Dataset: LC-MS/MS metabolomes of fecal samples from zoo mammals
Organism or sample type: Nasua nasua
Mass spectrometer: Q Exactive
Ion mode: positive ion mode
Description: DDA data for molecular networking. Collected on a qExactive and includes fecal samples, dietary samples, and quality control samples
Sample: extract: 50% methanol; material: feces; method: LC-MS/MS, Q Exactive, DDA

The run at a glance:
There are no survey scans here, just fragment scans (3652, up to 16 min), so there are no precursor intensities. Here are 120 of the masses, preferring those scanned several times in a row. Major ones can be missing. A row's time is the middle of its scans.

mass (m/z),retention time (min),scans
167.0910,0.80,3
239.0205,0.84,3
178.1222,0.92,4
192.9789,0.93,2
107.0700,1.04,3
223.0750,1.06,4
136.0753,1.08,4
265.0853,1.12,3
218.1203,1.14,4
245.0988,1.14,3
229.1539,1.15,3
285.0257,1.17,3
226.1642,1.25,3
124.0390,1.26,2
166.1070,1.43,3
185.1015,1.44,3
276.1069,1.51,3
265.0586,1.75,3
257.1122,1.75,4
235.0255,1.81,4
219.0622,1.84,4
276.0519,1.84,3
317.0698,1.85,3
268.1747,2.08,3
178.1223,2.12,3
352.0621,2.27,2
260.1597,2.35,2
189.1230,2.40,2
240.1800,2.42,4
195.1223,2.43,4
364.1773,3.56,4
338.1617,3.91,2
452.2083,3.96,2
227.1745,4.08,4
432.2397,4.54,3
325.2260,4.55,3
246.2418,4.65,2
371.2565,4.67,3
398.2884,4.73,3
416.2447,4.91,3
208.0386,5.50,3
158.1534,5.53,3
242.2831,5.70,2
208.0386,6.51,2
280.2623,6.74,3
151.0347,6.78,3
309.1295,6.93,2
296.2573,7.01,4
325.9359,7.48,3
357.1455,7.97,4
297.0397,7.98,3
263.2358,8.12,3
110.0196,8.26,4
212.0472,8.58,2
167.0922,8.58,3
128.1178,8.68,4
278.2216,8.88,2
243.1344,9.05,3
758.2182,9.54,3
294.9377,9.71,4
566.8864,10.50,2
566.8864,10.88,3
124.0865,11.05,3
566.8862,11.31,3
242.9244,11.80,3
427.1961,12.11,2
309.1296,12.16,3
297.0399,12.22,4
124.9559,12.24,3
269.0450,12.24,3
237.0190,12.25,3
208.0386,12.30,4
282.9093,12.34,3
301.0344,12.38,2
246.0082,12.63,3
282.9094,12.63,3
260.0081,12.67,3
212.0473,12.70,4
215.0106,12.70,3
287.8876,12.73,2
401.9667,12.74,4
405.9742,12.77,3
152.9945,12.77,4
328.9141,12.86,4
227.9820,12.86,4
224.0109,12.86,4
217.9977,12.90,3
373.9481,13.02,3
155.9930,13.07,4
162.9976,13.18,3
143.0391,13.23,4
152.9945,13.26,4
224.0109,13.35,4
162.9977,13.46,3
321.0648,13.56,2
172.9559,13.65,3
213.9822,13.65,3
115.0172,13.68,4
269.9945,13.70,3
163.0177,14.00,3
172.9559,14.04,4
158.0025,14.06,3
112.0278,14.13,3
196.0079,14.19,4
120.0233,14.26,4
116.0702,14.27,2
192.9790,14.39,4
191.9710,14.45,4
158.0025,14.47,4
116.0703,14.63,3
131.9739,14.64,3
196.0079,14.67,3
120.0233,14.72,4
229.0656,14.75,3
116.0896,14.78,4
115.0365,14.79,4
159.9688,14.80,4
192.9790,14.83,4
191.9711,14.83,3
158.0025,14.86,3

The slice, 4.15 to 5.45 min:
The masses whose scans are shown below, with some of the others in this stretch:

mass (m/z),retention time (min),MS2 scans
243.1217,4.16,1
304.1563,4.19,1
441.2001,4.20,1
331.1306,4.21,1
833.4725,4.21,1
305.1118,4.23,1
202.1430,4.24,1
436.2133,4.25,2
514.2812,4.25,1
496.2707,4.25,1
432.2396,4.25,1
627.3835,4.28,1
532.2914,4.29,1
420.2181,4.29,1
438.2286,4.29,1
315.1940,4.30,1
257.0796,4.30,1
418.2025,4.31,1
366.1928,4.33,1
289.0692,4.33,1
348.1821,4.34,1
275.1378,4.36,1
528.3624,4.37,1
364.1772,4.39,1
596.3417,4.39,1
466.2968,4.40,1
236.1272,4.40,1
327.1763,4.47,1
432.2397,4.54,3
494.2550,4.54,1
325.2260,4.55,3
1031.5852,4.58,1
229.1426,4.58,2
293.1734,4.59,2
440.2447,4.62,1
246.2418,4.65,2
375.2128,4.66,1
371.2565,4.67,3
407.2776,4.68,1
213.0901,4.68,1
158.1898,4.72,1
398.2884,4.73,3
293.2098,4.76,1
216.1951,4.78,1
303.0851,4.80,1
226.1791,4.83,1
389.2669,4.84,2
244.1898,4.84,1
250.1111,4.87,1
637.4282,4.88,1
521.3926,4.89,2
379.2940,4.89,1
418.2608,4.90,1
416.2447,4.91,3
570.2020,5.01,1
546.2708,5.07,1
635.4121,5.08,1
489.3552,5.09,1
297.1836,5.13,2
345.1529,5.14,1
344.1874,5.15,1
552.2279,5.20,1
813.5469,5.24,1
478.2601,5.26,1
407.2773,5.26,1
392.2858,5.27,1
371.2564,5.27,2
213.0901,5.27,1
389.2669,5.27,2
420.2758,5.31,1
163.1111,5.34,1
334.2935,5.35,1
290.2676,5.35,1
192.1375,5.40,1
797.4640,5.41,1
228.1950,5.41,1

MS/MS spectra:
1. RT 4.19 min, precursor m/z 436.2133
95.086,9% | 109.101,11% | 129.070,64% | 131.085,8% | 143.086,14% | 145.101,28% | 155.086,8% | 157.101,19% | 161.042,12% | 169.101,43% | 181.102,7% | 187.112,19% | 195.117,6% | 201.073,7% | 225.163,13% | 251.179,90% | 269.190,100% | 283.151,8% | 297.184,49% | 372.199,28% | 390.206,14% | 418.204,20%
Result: Ion C23H34NO5S+, likely [M+H]+ of C23H33NO5S; structure open.

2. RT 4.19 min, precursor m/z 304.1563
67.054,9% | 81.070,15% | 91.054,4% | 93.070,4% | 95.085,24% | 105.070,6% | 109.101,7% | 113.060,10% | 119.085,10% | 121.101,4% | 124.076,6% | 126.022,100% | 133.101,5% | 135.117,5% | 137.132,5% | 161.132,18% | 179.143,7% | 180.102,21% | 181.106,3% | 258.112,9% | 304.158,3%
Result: Peaks explained: 161.132 C12H17+, 126.022 C2H8NO3S+, 95.085 C7H11+. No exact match. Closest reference: FA 18:2 amide of taurine ([M+H]+ 388.2516), shifted by -84.0939 (-C6H12). Ion C14H26NO4S+, neutral C14H25NO4S. Most simply C6H12 fewer (shorter chain), position undetermined. The link is tentative.

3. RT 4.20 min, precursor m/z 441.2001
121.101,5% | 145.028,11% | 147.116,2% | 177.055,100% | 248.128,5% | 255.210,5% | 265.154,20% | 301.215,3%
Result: [M+H]+ of C24H28N2O6: Diferuloyl putrescine, COc1cc(C=CC(=O)NCCCCNC(=O)C=Cc2ccc(O)c(OC)c2)ccc1O.
Structure candidates for C24H28N2O6 [M+H]+, most likely first: Diferuloyl putrescine, COc1cc(C=CC(=O)NCCCCNC(=O)C=Cc2ccc(O)c(OC)c2)ccc1O 0.93; not listed 0.07

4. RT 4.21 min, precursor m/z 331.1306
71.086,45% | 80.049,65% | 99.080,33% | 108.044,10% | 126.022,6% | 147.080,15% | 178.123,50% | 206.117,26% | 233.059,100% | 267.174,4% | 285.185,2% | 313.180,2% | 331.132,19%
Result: By mass alone: 108.044 C6H6NO+, 99.080 C6H11O+, 80.049 C5H6N+, 71.086 C5H11+. Candidate ion formulas, none certain: C14H23N2O5S+ 0.78. If right, neutral C14H22N2O5S, [M+H]+. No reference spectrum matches.

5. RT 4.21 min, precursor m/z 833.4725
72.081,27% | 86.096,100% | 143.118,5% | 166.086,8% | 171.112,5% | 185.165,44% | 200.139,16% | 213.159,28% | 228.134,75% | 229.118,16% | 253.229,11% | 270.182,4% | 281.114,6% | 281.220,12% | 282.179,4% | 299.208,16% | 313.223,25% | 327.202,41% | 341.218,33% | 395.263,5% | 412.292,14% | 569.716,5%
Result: By mass alone: 143.118 C7H15N2O+, 86.096 C5H12N+, 72.081 C4H10N+. Commonly read as 86.096 (leucine or isoleucine immonium), though other structures fit. No confident formula. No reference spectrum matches.

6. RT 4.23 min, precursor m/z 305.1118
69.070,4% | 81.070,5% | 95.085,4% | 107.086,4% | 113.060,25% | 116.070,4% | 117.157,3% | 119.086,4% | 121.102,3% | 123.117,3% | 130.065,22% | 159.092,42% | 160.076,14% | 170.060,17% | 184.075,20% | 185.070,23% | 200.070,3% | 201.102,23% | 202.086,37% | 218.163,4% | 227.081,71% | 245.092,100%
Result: Peaks explained: 245.092 C13H13N2O3+, 227.081 C13H11N2O2+, 159.092 C10H11N2+. Ion C15H17N2O5+, likely [M+H]+ of C15H16N2O5; structure open.

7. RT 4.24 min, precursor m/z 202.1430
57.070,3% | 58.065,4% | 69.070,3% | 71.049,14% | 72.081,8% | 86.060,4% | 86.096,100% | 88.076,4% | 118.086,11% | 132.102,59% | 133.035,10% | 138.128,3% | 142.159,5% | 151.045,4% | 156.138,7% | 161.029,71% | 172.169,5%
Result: Ion C10H20NO3+, likely [M+H]+ of C10H19NO3; structure open.

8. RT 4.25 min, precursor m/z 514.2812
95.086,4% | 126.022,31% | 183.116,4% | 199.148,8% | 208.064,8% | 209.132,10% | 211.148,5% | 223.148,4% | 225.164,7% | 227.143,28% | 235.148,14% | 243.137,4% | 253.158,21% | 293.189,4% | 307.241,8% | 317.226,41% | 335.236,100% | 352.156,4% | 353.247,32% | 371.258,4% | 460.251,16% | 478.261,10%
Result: Losses from the precursor: 2 H2O to 478.261, 3 H2O to 460.251. Tentatively 7-oxo-taurodeoxycholate, CC(CCC(=O)NCCS(=O)(=O)O)C1CCC2C3C(=O)CC4CC(O)CCC4(C)C3CC(O)C12C (C26H43NO7S, [M+H]+).
Structure candidates for C26H43NO7S [M+H]+, most likely first: 7-oxo-taurodeoxycholate, CC(CCC(=O)NCCS(=O)(=O)O)C1CCC2C3C(=O)CC4CC(O)CCC4(C)C3CC(O)C12C 0.53; not listed 0.47

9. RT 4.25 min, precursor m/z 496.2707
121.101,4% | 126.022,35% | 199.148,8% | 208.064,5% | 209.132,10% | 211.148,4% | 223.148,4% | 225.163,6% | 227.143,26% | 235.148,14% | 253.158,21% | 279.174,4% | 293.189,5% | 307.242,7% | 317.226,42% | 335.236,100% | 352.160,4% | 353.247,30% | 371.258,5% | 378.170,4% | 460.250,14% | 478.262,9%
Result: Elutes with scan 8, and the two masses fit one molecule, C26H43NO7S, as [M+H]+ there and [M+H-H2O]+ here. The ion is then C26H42NO6S+.

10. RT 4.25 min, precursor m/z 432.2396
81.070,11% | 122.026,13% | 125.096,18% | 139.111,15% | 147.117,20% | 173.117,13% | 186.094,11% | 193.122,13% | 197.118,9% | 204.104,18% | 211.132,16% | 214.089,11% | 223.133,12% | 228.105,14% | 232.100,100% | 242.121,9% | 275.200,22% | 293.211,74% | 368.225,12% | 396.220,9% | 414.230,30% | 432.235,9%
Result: Ion formula probably C21H38NO6S+.

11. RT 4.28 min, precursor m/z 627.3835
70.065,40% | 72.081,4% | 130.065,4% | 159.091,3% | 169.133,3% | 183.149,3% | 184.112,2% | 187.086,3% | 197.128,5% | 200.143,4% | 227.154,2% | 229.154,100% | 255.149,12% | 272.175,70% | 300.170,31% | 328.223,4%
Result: Composition C33H51N6O6+; not identified further.

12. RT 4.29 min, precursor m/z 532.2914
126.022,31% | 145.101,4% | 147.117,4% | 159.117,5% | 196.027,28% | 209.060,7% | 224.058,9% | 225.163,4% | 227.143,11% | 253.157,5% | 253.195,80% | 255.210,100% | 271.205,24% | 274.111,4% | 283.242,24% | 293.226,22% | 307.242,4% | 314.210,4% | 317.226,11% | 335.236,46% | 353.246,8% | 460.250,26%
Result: Ion C26H46NO8S+, likely [M+H]+ of C26H45NO8S; structure open.

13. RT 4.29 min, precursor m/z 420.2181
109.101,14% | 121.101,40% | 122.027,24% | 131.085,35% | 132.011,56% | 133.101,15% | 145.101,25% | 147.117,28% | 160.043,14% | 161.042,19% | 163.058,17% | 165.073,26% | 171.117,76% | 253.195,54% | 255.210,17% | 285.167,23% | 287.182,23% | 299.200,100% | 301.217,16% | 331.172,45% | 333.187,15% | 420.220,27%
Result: Ion formula probably C23H34NO4S+.

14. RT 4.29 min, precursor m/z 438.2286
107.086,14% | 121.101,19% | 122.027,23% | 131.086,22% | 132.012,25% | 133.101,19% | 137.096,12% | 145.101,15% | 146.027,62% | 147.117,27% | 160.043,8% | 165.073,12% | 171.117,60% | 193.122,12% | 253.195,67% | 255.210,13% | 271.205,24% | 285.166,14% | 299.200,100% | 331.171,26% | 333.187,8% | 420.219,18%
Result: Ion C23H36NO5S+, likely [M+H]+ of C23H35NO5S; structure open.

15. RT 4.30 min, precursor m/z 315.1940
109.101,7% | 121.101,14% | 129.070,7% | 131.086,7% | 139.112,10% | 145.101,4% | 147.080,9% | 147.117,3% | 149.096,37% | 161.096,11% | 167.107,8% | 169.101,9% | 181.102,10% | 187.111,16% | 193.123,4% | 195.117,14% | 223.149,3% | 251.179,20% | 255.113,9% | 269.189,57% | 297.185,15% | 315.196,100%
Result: Peaks explained: 269.189 C19H25O+, 251.179 C19H23+, 149.096 C10H13O+. Composition C20H27O3+; not identified further.
Structure candidates, most likely first: CC(C)c1ccc2c(c1)C(=O)CC1C(C)(C(=O)O)CCCC21C as [M+H]+ 0.14; CC(C)(O)c1ccc2c(c1)C(O)CC1C(C)(C(=O)O)CCCC21C as [M+H-H2O]+ 0.06; not listed 0.80

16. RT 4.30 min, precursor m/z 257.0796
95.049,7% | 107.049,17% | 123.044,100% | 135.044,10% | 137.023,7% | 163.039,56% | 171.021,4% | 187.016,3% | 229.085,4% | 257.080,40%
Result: Peaks explained: 163.039 C9H7O3+, 137.023 C7H5O3+, 135.044 C8H7O2+, 123.044 C7H7O2+, 107.049 C7H7O+, 95.049 C6H7O+. Putatively Dihydrodaidzein (C15H12O4, [M+H]+): O=C1c2ccc(O)cc2OCC1c1ccc(O)cc1

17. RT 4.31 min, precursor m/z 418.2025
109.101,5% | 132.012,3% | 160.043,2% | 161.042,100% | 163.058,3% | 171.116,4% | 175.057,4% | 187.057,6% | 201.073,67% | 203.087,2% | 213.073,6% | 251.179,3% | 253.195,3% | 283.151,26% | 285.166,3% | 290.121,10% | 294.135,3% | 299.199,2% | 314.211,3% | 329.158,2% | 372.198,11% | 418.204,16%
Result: Appears at about the same time as scan 1, and together they fit one molecule, C23H33NO5S, as [M+H]+ there and [M+H-H2O]+ here. The ion is then C23H32NO4S+.

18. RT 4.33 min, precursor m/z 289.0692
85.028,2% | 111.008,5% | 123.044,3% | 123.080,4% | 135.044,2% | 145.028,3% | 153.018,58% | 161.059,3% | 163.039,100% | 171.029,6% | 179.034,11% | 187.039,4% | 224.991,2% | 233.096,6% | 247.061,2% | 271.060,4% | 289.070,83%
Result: Peaks explained: 179.034 C9H7O4+, 163.039 C9H7O3+, 153.018 C7H5O4+. Likely Eriodictyol, O=C1CC(c2ccc(O)c(O)c2)Oc2cc(O)cc(O)c21 or a close isomer (C15H12O6, [M+H]+).
Structure candidates for C15H12O6 [M+H]+, most likely first: Eriodictyol, O=C1CC(c2ccc(O)c(O)c2)Oc2cc(O)cc(O)c21 0.40; 2',3,4,4',6'-pentahydroxychalcone, O=C(C=Cc1ccc(O)c(O)c1)c1c(O)cc(O)cc1O 0.22; not listed 0.38

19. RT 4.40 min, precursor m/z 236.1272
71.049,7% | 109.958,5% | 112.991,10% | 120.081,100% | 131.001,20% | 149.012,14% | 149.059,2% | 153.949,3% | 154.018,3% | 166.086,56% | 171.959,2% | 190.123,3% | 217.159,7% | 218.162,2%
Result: Ion formula probably C13H18NO3+. This scan alone may not settle the call.

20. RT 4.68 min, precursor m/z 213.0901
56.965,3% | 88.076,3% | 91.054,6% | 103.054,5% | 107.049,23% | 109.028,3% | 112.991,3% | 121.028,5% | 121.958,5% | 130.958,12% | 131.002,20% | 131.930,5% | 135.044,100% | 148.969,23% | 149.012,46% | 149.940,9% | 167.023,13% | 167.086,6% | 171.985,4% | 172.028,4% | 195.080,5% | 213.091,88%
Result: Losses from the precursor: C6H6 to 135.044. Assigned product ions: 195.080 C14H11O+, 167.086 C13H11+, 135.044 C8H7O2+, 107.049 C7H7O+, 103.054 C8H7+, 91.054 C7H7+. Ion C14H13O2+, likely [M+H]+ of C14H12O2; structure open.

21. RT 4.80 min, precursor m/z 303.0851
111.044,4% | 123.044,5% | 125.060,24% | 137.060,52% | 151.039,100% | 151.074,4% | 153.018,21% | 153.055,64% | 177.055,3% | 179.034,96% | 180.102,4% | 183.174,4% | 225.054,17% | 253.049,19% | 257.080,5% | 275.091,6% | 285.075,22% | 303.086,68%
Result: Losses from the precursor: H2O to 285.075. Tentatively secundiflorol H, COc1ccc(C2COc3cc(O)cc(O)c3C2=O)cc1O or a related isomer (C16H14O6, [M+H]+).

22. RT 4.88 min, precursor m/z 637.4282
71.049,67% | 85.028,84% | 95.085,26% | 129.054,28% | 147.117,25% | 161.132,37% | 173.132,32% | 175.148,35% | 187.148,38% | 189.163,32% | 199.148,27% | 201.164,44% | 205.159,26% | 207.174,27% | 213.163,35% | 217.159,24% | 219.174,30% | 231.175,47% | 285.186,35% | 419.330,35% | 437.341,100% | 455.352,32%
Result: Ion C36H61O9+, likely [M+H]+ of C36H60O9; structure open.

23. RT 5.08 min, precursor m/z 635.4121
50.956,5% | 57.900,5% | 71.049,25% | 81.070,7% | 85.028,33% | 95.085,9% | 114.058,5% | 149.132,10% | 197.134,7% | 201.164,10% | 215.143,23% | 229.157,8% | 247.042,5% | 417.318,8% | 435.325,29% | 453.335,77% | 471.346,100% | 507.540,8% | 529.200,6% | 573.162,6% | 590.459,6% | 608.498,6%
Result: Fragment formulas: 471.346 C30H47O4+, 453.335 C30H45O3+, 85.028 C4H5O2+. Ion formula probably C36H59O9+.

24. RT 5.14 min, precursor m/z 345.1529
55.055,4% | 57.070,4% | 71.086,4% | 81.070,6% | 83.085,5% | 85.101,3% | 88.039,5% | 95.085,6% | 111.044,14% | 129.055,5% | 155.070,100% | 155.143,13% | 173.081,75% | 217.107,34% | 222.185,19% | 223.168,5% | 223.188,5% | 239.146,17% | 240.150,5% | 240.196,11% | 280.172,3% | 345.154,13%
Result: Peaks explained: 217.107 C10H17O5+, 173.081 C8H13O4+, 155.070 C8H11O3+. Ion formula probably C16H25O8+.

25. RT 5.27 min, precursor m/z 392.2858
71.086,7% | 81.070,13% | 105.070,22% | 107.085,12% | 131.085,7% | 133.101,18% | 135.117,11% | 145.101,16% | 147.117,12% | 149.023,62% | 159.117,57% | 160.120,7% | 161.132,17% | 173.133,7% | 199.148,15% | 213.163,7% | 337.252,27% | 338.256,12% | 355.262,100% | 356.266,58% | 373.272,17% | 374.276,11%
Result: Losses from the precursor: H2O to 374.276, 2 H2O to 356.266. Likely 12-Ketolithocholic acid, CC(CCC(=O)O)C1CCC2C3CCC4CC(O)CCC4(C)C3CC(=O)C12C or a close isomer (C24H38O4, [M+H]+). The selected precursor is its M+1 isotope peak.

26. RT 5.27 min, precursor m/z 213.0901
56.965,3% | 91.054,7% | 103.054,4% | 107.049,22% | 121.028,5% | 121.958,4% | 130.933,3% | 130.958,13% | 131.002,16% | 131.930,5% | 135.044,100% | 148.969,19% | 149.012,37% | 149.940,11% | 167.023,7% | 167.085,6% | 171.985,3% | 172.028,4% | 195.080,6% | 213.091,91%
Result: Losses from the precursor: C6H6 to 135.044. Ion C14H13O2+, likely [M+H]+ of C14H12O2; structure open.

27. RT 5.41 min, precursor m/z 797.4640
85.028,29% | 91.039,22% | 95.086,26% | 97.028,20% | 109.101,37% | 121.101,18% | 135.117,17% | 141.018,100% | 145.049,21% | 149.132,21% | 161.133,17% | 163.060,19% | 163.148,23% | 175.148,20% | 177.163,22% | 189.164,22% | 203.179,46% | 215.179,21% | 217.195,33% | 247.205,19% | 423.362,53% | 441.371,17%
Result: Tentatively Soyasaponin III, CC1(C)CC(O)C2(C)CCC3(C)C(=CCC4C5(C)CCC(OC6OC(C(=O)O)C(O)C(O)C6OC6OC(CO)C(O)C(O)C6O)C(C)(CO)C5CCC43C)C2C1 or a related isomer (C42H68O14, [M+H]+).
Structure candidates for C42H68O14 [M+H]+, most likely first: Soyasaponin III, CC1(C)CC(O)C2(C)CCC3(C)C(=CCC4C5(C)CCC(OC6OC(C(=O)O)C(O)C(O)C6OC6OC(CO)C(O)C(O)C6O)C(C)(CO)C5CCC43C)C2C1 0.29; not listed 0.71

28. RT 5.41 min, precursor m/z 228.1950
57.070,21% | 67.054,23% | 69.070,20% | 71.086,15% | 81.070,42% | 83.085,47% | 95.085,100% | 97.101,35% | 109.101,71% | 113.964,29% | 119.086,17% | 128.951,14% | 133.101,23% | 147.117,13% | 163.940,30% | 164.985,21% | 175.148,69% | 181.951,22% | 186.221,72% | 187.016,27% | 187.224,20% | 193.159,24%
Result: Losses from the precursor: H2O + NH3 to 193.159. By mass alone: 109.101 C8H13+, 97.101 C7H13+, 95.085 C7H11+, 83.085 C6H11+, 81.070 C6H9+. No confident formula. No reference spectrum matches.

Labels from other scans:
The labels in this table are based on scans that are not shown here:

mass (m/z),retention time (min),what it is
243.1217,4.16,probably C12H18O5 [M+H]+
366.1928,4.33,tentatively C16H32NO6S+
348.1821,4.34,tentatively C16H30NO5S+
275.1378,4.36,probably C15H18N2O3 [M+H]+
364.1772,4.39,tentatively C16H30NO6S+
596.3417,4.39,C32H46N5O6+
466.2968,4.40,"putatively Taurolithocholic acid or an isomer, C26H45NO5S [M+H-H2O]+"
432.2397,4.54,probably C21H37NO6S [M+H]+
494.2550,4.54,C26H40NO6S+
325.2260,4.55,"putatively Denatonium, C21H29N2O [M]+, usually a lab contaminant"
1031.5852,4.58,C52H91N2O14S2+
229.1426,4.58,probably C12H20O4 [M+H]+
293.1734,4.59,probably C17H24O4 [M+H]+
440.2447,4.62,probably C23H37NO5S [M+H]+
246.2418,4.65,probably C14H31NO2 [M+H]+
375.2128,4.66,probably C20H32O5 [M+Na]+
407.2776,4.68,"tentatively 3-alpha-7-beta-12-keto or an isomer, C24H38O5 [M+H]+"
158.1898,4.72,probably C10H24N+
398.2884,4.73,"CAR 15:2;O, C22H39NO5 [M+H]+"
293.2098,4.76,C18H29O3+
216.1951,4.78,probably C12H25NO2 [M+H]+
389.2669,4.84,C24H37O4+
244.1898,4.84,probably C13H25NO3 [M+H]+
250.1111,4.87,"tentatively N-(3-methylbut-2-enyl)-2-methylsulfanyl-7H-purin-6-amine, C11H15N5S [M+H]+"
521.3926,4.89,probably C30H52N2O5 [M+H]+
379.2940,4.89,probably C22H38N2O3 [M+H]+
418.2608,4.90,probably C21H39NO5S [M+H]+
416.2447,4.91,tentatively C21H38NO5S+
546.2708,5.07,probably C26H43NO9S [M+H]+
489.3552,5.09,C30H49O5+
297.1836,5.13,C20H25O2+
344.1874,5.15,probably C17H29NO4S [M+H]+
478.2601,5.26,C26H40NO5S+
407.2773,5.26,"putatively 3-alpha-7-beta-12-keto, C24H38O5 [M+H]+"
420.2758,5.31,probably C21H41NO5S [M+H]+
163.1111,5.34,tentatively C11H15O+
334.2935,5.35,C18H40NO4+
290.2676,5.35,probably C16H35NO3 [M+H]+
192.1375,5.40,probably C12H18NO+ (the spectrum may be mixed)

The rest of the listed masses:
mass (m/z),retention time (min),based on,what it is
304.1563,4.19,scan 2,probably C14H25NO4S [M+H]+
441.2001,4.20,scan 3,"Diferuloyl putrescine, C24H28N2O6 [M+H]+"
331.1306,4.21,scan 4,unlabelled
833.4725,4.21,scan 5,unlabelled
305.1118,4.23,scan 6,probably C15H16N2O5 [M+H]+
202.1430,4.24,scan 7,probably C10H19NO3 [M+H]+
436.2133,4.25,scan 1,probably C23H33NO5S [M+H]+
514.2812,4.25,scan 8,"tentatively 7-oxo-taurodeoxycholate, C26H43NO7S [M+H]+"
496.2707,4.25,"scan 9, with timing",probably [M+H-H2O]+ of the molecule that gives 514.2812 (tentatively 7-oxo-taurodeoxycholate)
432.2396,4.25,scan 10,tentatively C21H38NO6S+
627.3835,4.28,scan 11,C33H51N6O6+
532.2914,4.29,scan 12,probably C26H45NO8S [M+H]+
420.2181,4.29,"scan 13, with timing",probably [M+H-H2O]+ of the molecule that gives 438.2286 (C23H35NO5S)
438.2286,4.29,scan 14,probably C23H35NO5S [M+H]+
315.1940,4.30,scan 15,C20H27O3+
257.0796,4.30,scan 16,"putatively Dihydrodaidzein, C15H12O4 [M+H]+"
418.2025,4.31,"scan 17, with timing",probably [M+H-H2O]+ of the molecule that gives 436.2133 (C23H33NO5S)
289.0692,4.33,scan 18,"likely Eriodictyol or an isomer, C15H12O6 [M+H]+"
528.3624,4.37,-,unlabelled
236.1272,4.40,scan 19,tentatively C13H18NO3+
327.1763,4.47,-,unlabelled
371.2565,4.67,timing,probably [M+H-2H2O]+ of the molecule that gives 407.2776 (tentatively 3-alpha-7-beta-12-keto or an isomer)
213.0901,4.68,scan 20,probably C14H12O2 [M+H]+
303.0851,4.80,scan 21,"tentatively secundiflorol H or an isomer, C16H14O6 [M+H]+"
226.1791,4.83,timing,probably [M+H-H2O]+ of the molecule that gives 244.1898 (C13H25NO3)
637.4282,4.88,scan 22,probably C36H60O9 [M+H]+
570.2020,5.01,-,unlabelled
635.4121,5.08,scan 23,tentatively C36H59O9+
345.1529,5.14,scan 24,tentatively C16H25O8+
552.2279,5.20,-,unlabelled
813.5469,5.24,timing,probably [2M+H]+ of the molecule that gives 407.2773 (putatively 3-alpha-7-beta-12-keto)
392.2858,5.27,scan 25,perhaps an isotope peak of C24H39O4+
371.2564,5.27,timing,probably [M+H-2H2O]+ of the molecule that gives 407.2773 (putatively 3-alpha-7-beta-12-keto)
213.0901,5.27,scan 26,probably C14H12O2 [M+H]+
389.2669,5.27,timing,probably [M+H-H2O]+ of the molecule that gives 407.2773 (putatively 3-alpha-7-beta-12-keto)
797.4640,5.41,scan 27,"tentatively Soyasaponin III or an isomer, C42H68O14 [M+H]+"
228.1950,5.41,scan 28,unlabelled

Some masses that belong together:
- At 4.25 min, 2 masses probably come from one molecule, C23H33NO5S: 436.2133 [M+H]+ and 418.2025 [M+H-H2O]+.
- At 4.25 min, 2 masses probably come from one molecule, tentatively 7-oxo-taurodeoxycholate (C26H43NO7S): 514.2812 [M+H]+ and 496.2707 [M+H-H2O]+.
- At 4.29 min, 2 masses probably come from one molecule, C23H35NO5S: 438.2286 [M+H]+ and 420.2181 [M+H-H2O]+.
- At 4.68 min, 2 masses probably come from one molecule, tentatively 3-alpha-7-beta-12-keto or an isomer (C24H38O5): 407.2776 [M+H]+ and 371.2565 [M+H-2H2O]+.
- At 4.84 min, 2 masses probably come from one molecule, C13H25NO3: 244.1898 [M+H]+ and 226.1791 [M+H-H2O]+.
- At 5.26 min, 4 masses probably come from one molecule, putatively 3-alpha-7-beta-12-keto (C24H38O5): 407.2773 [M+H]+, 389.2669 [M+H-H2O]+, 371.2564 [M+H-2H2O]+ and 813.5469 [2M+H]+.